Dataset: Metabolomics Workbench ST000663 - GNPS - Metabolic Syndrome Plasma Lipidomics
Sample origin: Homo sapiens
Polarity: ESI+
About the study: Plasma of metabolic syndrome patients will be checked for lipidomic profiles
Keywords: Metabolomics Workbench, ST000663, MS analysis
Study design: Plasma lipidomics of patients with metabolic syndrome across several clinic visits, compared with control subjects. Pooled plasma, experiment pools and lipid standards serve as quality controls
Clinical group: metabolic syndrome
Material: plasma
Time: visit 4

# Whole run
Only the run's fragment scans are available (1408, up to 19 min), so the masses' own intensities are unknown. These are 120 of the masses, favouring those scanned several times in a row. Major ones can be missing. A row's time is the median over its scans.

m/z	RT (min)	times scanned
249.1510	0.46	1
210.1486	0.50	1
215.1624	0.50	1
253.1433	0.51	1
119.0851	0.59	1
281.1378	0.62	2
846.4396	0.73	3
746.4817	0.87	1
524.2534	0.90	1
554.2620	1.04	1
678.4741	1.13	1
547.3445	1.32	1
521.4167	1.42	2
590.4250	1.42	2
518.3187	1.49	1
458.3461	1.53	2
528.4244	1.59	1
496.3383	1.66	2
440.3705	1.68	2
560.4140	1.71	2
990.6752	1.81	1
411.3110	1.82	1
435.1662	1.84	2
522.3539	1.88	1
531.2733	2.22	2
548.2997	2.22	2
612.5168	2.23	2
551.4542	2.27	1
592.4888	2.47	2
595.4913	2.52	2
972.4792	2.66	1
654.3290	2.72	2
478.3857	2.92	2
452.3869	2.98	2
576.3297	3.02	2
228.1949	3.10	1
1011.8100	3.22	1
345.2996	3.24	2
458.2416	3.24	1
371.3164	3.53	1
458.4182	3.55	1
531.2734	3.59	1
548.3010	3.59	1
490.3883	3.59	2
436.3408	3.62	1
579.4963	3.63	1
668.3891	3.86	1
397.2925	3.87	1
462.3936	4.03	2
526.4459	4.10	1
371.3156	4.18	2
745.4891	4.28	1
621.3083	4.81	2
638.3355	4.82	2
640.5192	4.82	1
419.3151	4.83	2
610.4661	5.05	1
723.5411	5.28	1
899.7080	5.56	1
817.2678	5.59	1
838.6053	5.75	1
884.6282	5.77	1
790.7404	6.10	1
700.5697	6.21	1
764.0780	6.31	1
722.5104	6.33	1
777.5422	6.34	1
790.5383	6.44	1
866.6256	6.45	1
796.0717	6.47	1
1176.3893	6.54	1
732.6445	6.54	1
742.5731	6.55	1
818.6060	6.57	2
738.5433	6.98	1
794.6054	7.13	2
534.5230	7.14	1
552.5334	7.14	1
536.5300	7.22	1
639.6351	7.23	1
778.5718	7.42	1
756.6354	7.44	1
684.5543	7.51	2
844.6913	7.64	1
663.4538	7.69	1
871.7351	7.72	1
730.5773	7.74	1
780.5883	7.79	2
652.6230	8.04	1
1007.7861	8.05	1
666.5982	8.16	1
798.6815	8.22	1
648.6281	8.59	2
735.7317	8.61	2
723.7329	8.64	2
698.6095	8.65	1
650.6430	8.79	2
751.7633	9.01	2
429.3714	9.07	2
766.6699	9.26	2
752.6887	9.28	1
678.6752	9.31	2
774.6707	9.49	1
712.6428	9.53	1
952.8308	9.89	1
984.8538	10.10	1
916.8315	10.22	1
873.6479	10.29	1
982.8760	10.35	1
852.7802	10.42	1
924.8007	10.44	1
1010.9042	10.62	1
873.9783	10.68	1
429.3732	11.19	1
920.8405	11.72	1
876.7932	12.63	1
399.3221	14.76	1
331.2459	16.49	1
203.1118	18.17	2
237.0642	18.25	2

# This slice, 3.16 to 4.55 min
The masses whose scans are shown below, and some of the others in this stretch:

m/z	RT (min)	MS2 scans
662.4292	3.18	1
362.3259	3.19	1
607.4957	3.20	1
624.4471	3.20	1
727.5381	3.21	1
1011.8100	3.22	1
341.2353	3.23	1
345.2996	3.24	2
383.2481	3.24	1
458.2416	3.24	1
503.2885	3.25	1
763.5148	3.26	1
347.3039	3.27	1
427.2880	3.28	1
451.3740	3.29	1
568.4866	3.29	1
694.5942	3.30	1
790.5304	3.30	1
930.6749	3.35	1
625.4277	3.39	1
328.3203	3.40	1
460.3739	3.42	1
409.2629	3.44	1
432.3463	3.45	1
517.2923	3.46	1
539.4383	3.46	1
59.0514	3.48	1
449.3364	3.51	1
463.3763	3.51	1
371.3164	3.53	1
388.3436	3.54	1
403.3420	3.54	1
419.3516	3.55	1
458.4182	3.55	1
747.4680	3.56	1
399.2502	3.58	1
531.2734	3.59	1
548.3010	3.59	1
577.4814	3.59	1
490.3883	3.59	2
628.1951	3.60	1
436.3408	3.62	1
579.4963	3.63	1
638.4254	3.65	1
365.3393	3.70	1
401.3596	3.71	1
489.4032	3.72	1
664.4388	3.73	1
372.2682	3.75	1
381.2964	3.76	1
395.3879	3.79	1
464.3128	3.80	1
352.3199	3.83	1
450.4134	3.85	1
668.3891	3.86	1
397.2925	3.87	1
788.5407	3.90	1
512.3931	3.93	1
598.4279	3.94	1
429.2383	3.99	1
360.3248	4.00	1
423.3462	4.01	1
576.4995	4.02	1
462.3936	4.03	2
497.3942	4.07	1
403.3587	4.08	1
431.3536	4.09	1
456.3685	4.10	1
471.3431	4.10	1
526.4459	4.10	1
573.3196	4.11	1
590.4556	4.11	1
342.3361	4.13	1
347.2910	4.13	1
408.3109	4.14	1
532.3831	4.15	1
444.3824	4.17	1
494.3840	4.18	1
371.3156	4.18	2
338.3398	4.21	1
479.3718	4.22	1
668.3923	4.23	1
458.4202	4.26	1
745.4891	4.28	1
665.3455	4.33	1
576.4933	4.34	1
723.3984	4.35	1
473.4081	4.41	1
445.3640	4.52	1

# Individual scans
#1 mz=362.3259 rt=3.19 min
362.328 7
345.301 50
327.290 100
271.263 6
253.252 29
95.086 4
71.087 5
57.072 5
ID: Likely the lipid MG 17:0 (C20H40O4, [M+NH4]+).
Assigned peaks:
- 362.328 C20H44NO4+ precursor
- 345.301 C20H41O4+ loss of NH3
- 327.290 C20H39O3+ loss of H2O + NH3
- 271.263 C17H35O2+ loss of C3H9NO2
- 253.252 C17H33O+
- 95.086 C7H11+

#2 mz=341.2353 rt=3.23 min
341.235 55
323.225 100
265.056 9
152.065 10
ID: Tentative formulas, best first: C17H33N4OS+, score 0.09. Losses from the precursor: H2O to 323.225.

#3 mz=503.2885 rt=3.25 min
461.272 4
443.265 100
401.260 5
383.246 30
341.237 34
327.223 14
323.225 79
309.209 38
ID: Losses from the precursor: C6H10O5 to 341.237, C6H12O6 to 323.225.

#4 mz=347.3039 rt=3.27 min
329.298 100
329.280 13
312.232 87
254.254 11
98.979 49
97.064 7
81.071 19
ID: Ion formula probably C22H39N2O+. This scan alone may not settle the call.

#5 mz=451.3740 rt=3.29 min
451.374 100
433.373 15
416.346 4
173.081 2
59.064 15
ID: Ion formula C26H52NaO4+; adduct and structure open. Another ion of the same compound would help confirm this.

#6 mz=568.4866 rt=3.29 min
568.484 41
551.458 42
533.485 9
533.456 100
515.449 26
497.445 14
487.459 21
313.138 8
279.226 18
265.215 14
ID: Ion formula probably C34H66NO5+.
Assigned peaks:
- 533.456 C34H61O4+ loss of H2O + NH3
- 515.449 C34H59O3+ loss of 2 H2O + NH3
- 265.215 C17H29O2+

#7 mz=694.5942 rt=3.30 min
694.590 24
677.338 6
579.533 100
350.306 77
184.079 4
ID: Tentative formulas, best first: C42H80NO6+, score 0.58. The first would be C42H76O6 as [M+NH4]+. Assuming C42H80NO6+: fragments: 579.533 C37H71O4+, 350.306 C22H40NO2+.

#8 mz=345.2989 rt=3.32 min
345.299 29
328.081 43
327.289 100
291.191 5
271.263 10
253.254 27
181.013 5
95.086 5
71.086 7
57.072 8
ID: Appears at about the same time as scan 1, and together they fit one molecule, C20H40O4, as [M+NH4]+ there and [M+H]+ here. So this ion is probably C20H41O4+.
Assigned peaks:
- 345.299 C20H41O4+ precursor
- 327.289 C20H39O3+ loss of H2O
- 271.263 C17H35O2+ loss of C3H6O2
- 253.254 C17H33O+ loss of C3H8O3
- 95.086 C7H11+
- 71.086 C5H11+

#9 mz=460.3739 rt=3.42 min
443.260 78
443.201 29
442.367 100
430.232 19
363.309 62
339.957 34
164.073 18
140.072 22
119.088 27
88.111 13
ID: Ion formula probably C29H50NO3+. This scan alone may not settle the call.

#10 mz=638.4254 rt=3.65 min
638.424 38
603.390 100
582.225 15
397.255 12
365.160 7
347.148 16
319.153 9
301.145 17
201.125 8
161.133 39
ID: C35H60NO9+; most likely C35H56O9 as [M+NH4]+. No structure assigned.
Assigned peaks:
- 638.424 C35H60NO9+ precursor
- 603.390 C35H55O8+ loss of H2O + NH3
- 365.160 C19H25O7+
- 347.148 C19H23O6+
- 319.153 C18H23O5+
- 301.145 C18H21O4+
- 161.133 C12H17+

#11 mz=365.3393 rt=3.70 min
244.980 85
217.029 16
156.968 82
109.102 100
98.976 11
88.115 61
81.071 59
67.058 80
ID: Fragments with one fitting formula: 109.102 C8H13+, 81.071 C6H9+.

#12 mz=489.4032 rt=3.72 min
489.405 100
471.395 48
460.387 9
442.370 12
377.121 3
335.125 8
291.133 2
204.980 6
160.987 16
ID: Ion formula probably C30H53N2O3+.
Assigned peaks:
- 489.405 C30H53N2O3+ precursor
- 471.395 C30H51N2O2+ loss of H2O
- 442.370 C29H48NO2+ loss of CH5NO

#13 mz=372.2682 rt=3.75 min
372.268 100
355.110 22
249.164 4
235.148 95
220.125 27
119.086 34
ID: Tentative formulas, best first: C27H34N+, score 0.72. Assuming C27H34N+: assigned ions: 249.164 C19H21+, 235.148 C18H19+, 119.086 C9H11+.

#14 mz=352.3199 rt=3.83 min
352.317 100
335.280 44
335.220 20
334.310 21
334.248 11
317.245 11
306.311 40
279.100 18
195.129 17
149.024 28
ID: Losses from the precursor: H2O to 334.310.

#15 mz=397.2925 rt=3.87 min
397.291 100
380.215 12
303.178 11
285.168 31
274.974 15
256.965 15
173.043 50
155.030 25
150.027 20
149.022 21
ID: No annotation.

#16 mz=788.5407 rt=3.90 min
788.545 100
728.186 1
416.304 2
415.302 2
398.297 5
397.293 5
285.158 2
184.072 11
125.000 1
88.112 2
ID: Ion formula probably C42H79NO10P+. Class: Glycerophospholipids.
Assigned peaks:
- 788.545 C42H79NO10P+ precursor
- 416.304 C22H42NO6+
- 415.302 C30H39O+
- 397.293 C23H41O5+
- 285.158 C14H23NO5+•
- 184.072 C5H15NO4P+
- 125.000 C2H6O4P+
- 88.112 C5H14N+

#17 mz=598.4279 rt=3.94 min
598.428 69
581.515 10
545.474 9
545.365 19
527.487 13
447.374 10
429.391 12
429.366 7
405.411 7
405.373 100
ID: C33H60NO8+; most likely C33H56O8 as [M+NH4]+. No structure assigned. This scan alone may not settle the call.
Assigned peaks:
- 598.428 C33H60NO8+ precursor
- 405.411 C28H53O+
- 405.373 C27H49O2+
Structure candidates for C33H56O8 [M+NH4]+, most likely first:
- CCCCCCCCCCCCCCCCCCCCCc1cc(O)cc(OC2OC(C(=O)O)C(O)C(O)C2O)c1 (in silico), p=0.17
- not listed, p=0.83

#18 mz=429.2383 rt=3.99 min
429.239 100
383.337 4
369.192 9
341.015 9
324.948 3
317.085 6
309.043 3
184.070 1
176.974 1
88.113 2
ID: Ion formula probably C24H38KO4+. Another ion of the same compound would help confirm this.

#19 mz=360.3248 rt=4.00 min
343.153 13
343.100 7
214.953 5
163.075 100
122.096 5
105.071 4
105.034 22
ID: Ion formula C24H42NO+; adduct and structure open. This scan alone may not settle the call. Much of the strong signal is not assigned to this ion.

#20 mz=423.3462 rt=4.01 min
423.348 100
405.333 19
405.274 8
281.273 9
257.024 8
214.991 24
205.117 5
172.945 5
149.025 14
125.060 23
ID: Ion formula probably C26H47O4+.

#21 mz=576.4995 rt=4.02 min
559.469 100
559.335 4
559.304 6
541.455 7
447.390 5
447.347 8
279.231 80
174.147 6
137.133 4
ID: Tentative formulas, best first: C36H66NO4+, score 0.75. Assuming C36H66NO4+: fragments: 559.469 C36H63O4+, 447.347 C28H47O4+, 279.231 C18H31O2+, 137.133 C10H17+.

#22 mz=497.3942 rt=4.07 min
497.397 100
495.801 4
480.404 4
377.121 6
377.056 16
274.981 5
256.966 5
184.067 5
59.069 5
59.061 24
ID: Ion formula probably C28H53N2O5+. Another ion of the same compound would help confirm this.

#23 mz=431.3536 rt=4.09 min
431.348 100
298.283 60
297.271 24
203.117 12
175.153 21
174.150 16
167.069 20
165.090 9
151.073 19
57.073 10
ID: Unknown.

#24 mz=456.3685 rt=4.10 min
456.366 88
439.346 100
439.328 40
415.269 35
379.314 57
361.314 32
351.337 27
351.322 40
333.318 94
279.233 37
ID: Ion formula probably C26H50NO5+.

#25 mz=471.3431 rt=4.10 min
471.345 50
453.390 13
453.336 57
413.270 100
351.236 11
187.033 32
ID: Ion formula probably C30H47O4+.
Assigned peaks:
- 471.345 C30H47O4+ precursor
- 453.336 C30H45O3+ loss of H2O
- 413.270 C26H37O4+ loss of C4H10
Structure candidates for C30H46O4 [M+H]+, most likely first:
- enoxolone, CC1(C(=O)O)CCC2(C)CCC3(C)C(=CC(=O)C4C5(C)CCC(O)C(C)(C)C5CCC43C)C2C1, p=0.27
- not listed, p=0.73

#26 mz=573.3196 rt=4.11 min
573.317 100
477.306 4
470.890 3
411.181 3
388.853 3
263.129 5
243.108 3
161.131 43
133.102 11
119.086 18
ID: Fragments with one fitting formula: 133.102 C10H13+, 119.086 C9H11+.

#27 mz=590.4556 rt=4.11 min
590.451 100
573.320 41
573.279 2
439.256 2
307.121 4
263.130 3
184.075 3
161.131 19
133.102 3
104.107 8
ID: Ion formula probably C32H65NO6P+.

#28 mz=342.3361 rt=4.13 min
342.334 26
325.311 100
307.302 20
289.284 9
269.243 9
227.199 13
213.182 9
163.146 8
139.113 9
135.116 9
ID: Ion formula C21H44NO2+; adduct and structure open. This scan alone may not settle the call.
Assigned peaks:
- 342.334 C21H44NO2+ precursor
- 325.311 C21H41O2+ loss of NH3
- 135.116 C10H15+
Structure candidates for C21H40O2 [M+NH4]+, most likely first:
- 10-[(1R,2S)-2-octylcyclopropyl]decanoic acid, CCCCCCCCC1CC1CCCCCCCCCC(=O)O, p=0.18
- 8-[(1S,2R)-2-decylcyclopropyl]octanoic acid, CCCCCCCCCCC1CC1CCCCCCCC(=O)O, p=0.04
- CCCCCCC1CC1CCCCCCCCCCCC(=O)O (in silico), p=0.03
- not listed, p=0.75

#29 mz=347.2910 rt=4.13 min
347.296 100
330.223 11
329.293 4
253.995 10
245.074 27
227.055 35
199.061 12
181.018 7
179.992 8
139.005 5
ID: Ion formula C21H40NaO2+; adduct and structure open. Another ion of the same compound would help confirm this.

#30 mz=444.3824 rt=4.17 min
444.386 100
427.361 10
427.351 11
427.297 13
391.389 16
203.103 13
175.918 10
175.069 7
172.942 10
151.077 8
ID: Ion formula probably C29H50NO2+. This scan alone may not settle the call.

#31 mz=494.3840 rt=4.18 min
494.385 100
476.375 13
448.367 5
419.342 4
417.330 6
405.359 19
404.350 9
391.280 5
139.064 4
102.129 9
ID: Ion formula probably C29H52NO5+. This scan alone may not settle the call.
Assigned peaks:
- 494.385 C29H52NO5+ precursor
- 476.375 C29H50NO4+ loss of H2O
- 419.342 C26H45NO3+•
- 405.359 C23H49O5+ loss of C6H3N
- 102.129 C6H16N+
Structure candidates for C29H48O5 [M+NH4]+, most likely first:
- CC12CCC(O)CC1CCC1C3CC4OC5(CC(C)(C)C(C)(C)O5)C(C)(O)C4C3(C)CC(O)C12, p=0.07
- CCC1(O)C2C(CC3C4CCC5CC(O)CCC5(C)C4C(O)CC32C)OC12CC(C)C(C)(C)O2, p=0.04
- not listed, p=0.89

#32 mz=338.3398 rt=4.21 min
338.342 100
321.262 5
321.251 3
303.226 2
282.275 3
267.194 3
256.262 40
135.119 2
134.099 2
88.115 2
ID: Ion formula probably C22H44NO+.
Assigned peaks:
- 338.342 C22H44NO+ precursor
- 256.262 C16H34NO+ loss of C6H10
Structure candidates for C22H43NO [M+H]+, most likely first:
- N-cyclohexylhexadecanamide, CCCCCCCCCCCCCCCC(=O)NC1CCCCC1, p=0.16
- not listed, p=0.84

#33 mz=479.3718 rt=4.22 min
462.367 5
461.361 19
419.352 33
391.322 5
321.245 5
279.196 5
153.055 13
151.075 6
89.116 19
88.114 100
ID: Losses from the precursor: H2O to 461.361, C2H4O2 to 419.352.

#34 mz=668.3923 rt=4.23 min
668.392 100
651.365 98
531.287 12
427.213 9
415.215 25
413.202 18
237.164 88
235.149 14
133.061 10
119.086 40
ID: Losses from the precursor: NH3 to 651.365. Fragments with one fitting formula: 119.086 C9H11+.

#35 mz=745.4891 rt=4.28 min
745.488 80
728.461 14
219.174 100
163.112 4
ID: Tentatively CC(C)(C)c1cc(Cn2c(=O)n(Cc3cc(C(C)(C)C)c(O)c(C(C)(C)C)c3)c(=O)n(Cc3cc(C(C)(C)C)c(O)c(C(C)(C)C)c3)c2=O)ccc1O (C44H61N3O6, [M+NH4]+). Class: Benzene and substituted derivatives.
Assigned peaks:
- 745.488 C44H65N4O6+ precursor
- 728.461 C44H62N3O6+ loss of NH3
- 219.174 C15H23O+
- 163.112 C11H15O+
Structure candidates for C44H61N3O6 [M+NH4]+, most likely first:
- CC(C)(C)c1cc(Cn2c(=O)n(Cc3cc(C(C)(C)C)c(O)c(C(C)(C)C)c3)c(=O)n(Cc3cc(C(C)(C)C)c(O)c(C(C)(C)C)c3)c2=O)ccc1O, p=0.67
- not listed, p=0.33

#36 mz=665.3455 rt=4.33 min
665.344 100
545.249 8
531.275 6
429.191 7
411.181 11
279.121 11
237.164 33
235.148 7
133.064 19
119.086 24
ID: Fragments with one fitting formula: 119.086 C9H11+.

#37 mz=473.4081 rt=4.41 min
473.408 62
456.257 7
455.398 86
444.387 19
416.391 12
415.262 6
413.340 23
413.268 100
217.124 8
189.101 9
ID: Ion formula probably C30H53N2O2+. This scan alone may not settle the call.
Assigned peaks:
- 473.408 C30H53N2O2+ precursor
- 455.398 C30H51N2O+ loss of H2O
- 444.387 C29H50NO2+ loss of CH3N
- 416.391 C28H50NO+ loss of C2H3NO
- 413.340 C28H45O2+ loss of C2H8N2
- 217.124 C14H17O2+

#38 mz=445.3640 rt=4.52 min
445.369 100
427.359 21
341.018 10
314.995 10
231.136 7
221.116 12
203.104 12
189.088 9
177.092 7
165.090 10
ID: Ion formula probably C29H49O3+. This scan alone may not settle the call.

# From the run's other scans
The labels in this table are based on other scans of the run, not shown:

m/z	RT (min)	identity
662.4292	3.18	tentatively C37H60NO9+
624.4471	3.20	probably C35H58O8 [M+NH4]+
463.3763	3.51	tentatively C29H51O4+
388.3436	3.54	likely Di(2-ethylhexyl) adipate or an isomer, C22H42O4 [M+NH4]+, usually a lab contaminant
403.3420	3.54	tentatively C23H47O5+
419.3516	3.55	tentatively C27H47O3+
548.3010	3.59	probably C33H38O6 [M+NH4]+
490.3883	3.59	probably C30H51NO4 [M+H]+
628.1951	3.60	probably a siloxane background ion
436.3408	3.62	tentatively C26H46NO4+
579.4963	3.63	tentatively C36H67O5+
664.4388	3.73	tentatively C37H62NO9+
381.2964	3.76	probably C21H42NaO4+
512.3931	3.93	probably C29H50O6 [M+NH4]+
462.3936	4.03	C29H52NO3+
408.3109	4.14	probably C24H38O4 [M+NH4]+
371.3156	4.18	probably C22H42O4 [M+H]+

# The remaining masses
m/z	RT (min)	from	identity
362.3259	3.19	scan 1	likely MG 17:0, C20H40O4 [M+NH4]+
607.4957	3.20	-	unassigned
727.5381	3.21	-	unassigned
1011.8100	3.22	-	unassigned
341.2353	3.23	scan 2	unassigned
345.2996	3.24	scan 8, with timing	probably [M+H]+ of the molecule that gives 362.3259 (likely MG 17:0)
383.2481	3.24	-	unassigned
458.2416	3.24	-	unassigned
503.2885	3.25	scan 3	unassigned
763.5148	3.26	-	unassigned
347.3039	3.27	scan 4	tentatively C22H39N2O+
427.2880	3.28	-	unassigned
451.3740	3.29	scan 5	probably C26H52NaO4+
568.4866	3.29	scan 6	tentatively C34H66NO5+
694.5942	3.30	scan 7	unassigned
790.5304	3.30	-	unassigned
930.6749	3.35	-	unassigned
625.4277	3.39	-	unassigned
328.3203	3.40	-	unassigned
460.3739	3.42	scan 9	tentatively C29H50NO3+
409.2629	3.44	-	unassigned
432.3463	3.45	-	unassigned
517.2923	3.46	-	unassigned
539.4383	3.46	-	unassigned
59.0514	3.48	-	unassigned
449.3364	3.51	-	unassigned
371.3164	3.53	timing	probably [M+H]+ of the molecule that gives 388.3436 (likely Di(2-ethylhexyl) adipate or an isomer), usually a lab contaminant
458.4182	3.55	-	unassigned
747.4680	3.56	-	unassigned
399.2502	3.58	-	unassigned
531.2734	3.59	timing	probably [M+H]+ of the molecule that gives 548.3010 (C33H38O6)
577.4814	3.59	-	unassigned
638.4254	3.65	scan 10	probably C35H56O9 [M+NH4]+
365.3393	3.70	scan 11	unassigned
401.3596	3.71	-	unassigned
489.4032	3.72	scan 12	tentatively C30H53N2O3+
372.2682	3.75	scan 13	unassigned
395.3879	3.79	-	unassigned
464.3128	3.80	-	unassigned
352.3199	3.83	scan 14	unassigned
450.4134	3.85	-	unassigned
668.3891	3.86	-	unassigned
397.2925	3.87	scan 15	unassigned
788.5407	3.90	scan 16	tentatively C42H79NO10P+
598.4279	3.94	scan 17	probably C33H56O8 [M+NH4]+
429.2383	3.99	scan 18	tentatively C24H38KO4+
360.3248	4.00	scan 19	probably C24H42NO+ (the spectrum may be mixed)
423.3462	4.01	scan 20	tentatively C26H47O4+
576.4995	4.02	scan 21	unassigned
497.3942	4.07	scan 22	tentatively C28H53N2O5+
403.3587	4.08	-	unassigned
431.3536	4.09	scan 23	unassigned
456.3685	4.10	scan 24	tentatively C26H50NO5+
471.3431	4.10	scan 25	tentatively C30H47O4+
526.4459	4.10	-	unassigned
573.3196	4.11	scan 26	unassigned
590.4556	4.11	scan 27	tentatively C32H65NO6P+
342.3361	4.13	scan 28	probably C21H44NO2+
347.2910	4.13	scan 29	probably C21H40NaO2+
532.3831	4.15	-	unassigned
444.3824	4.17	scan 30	tentatively C29H50NO2+
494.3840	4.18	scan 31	tentatively C29H52NO5+
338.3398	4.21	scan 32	tentatively C22H44NO+
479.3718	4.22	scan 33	unassigned
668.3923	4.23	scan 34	unassigned
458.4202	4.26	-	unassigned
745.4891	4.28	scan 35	tentatively CC(C)(C)c1cc(Cn2c(=O)n(Cc3cc(C(C)(C)C)c(O)c(C(C)(C)C)c3)c(=O)n(Cc3cc(C(C)(C)C)c(O)c(C(C)(C)C)c3)c2=O)ccc1O, C44H61N3O6 [M+NH4]+, usually a lab contaminant
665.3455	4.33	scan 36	unassigned
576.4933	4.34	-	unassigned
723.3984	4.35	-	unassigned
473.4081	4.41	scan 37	tentatively C30H53N2O2+
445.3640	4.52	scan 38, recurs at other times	tentatively C29H49O3+ (perhaps background, or a peak's tail)

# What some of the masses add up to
- At 3.19 min, 2 masses probably come from one molecule, likely MG 17:0 (C20H40O4): 362.3259 [M+NH4]+ and 345.2996 [M+H]+.
- At 3.54 min, 2 masses probably come from one molecule, likely Di(2-ethylhexyl) adipate or an isomer (C22H42O4), usually a lab contaminant: 388.3436 [M+NH4]+ and 371.3164 [M+H]+.
- At 3.59 min, 2 masses probably come from one molecule, C33H38O6: 548.3010 [M+NH4]+ and 531.2734 [M+H]+.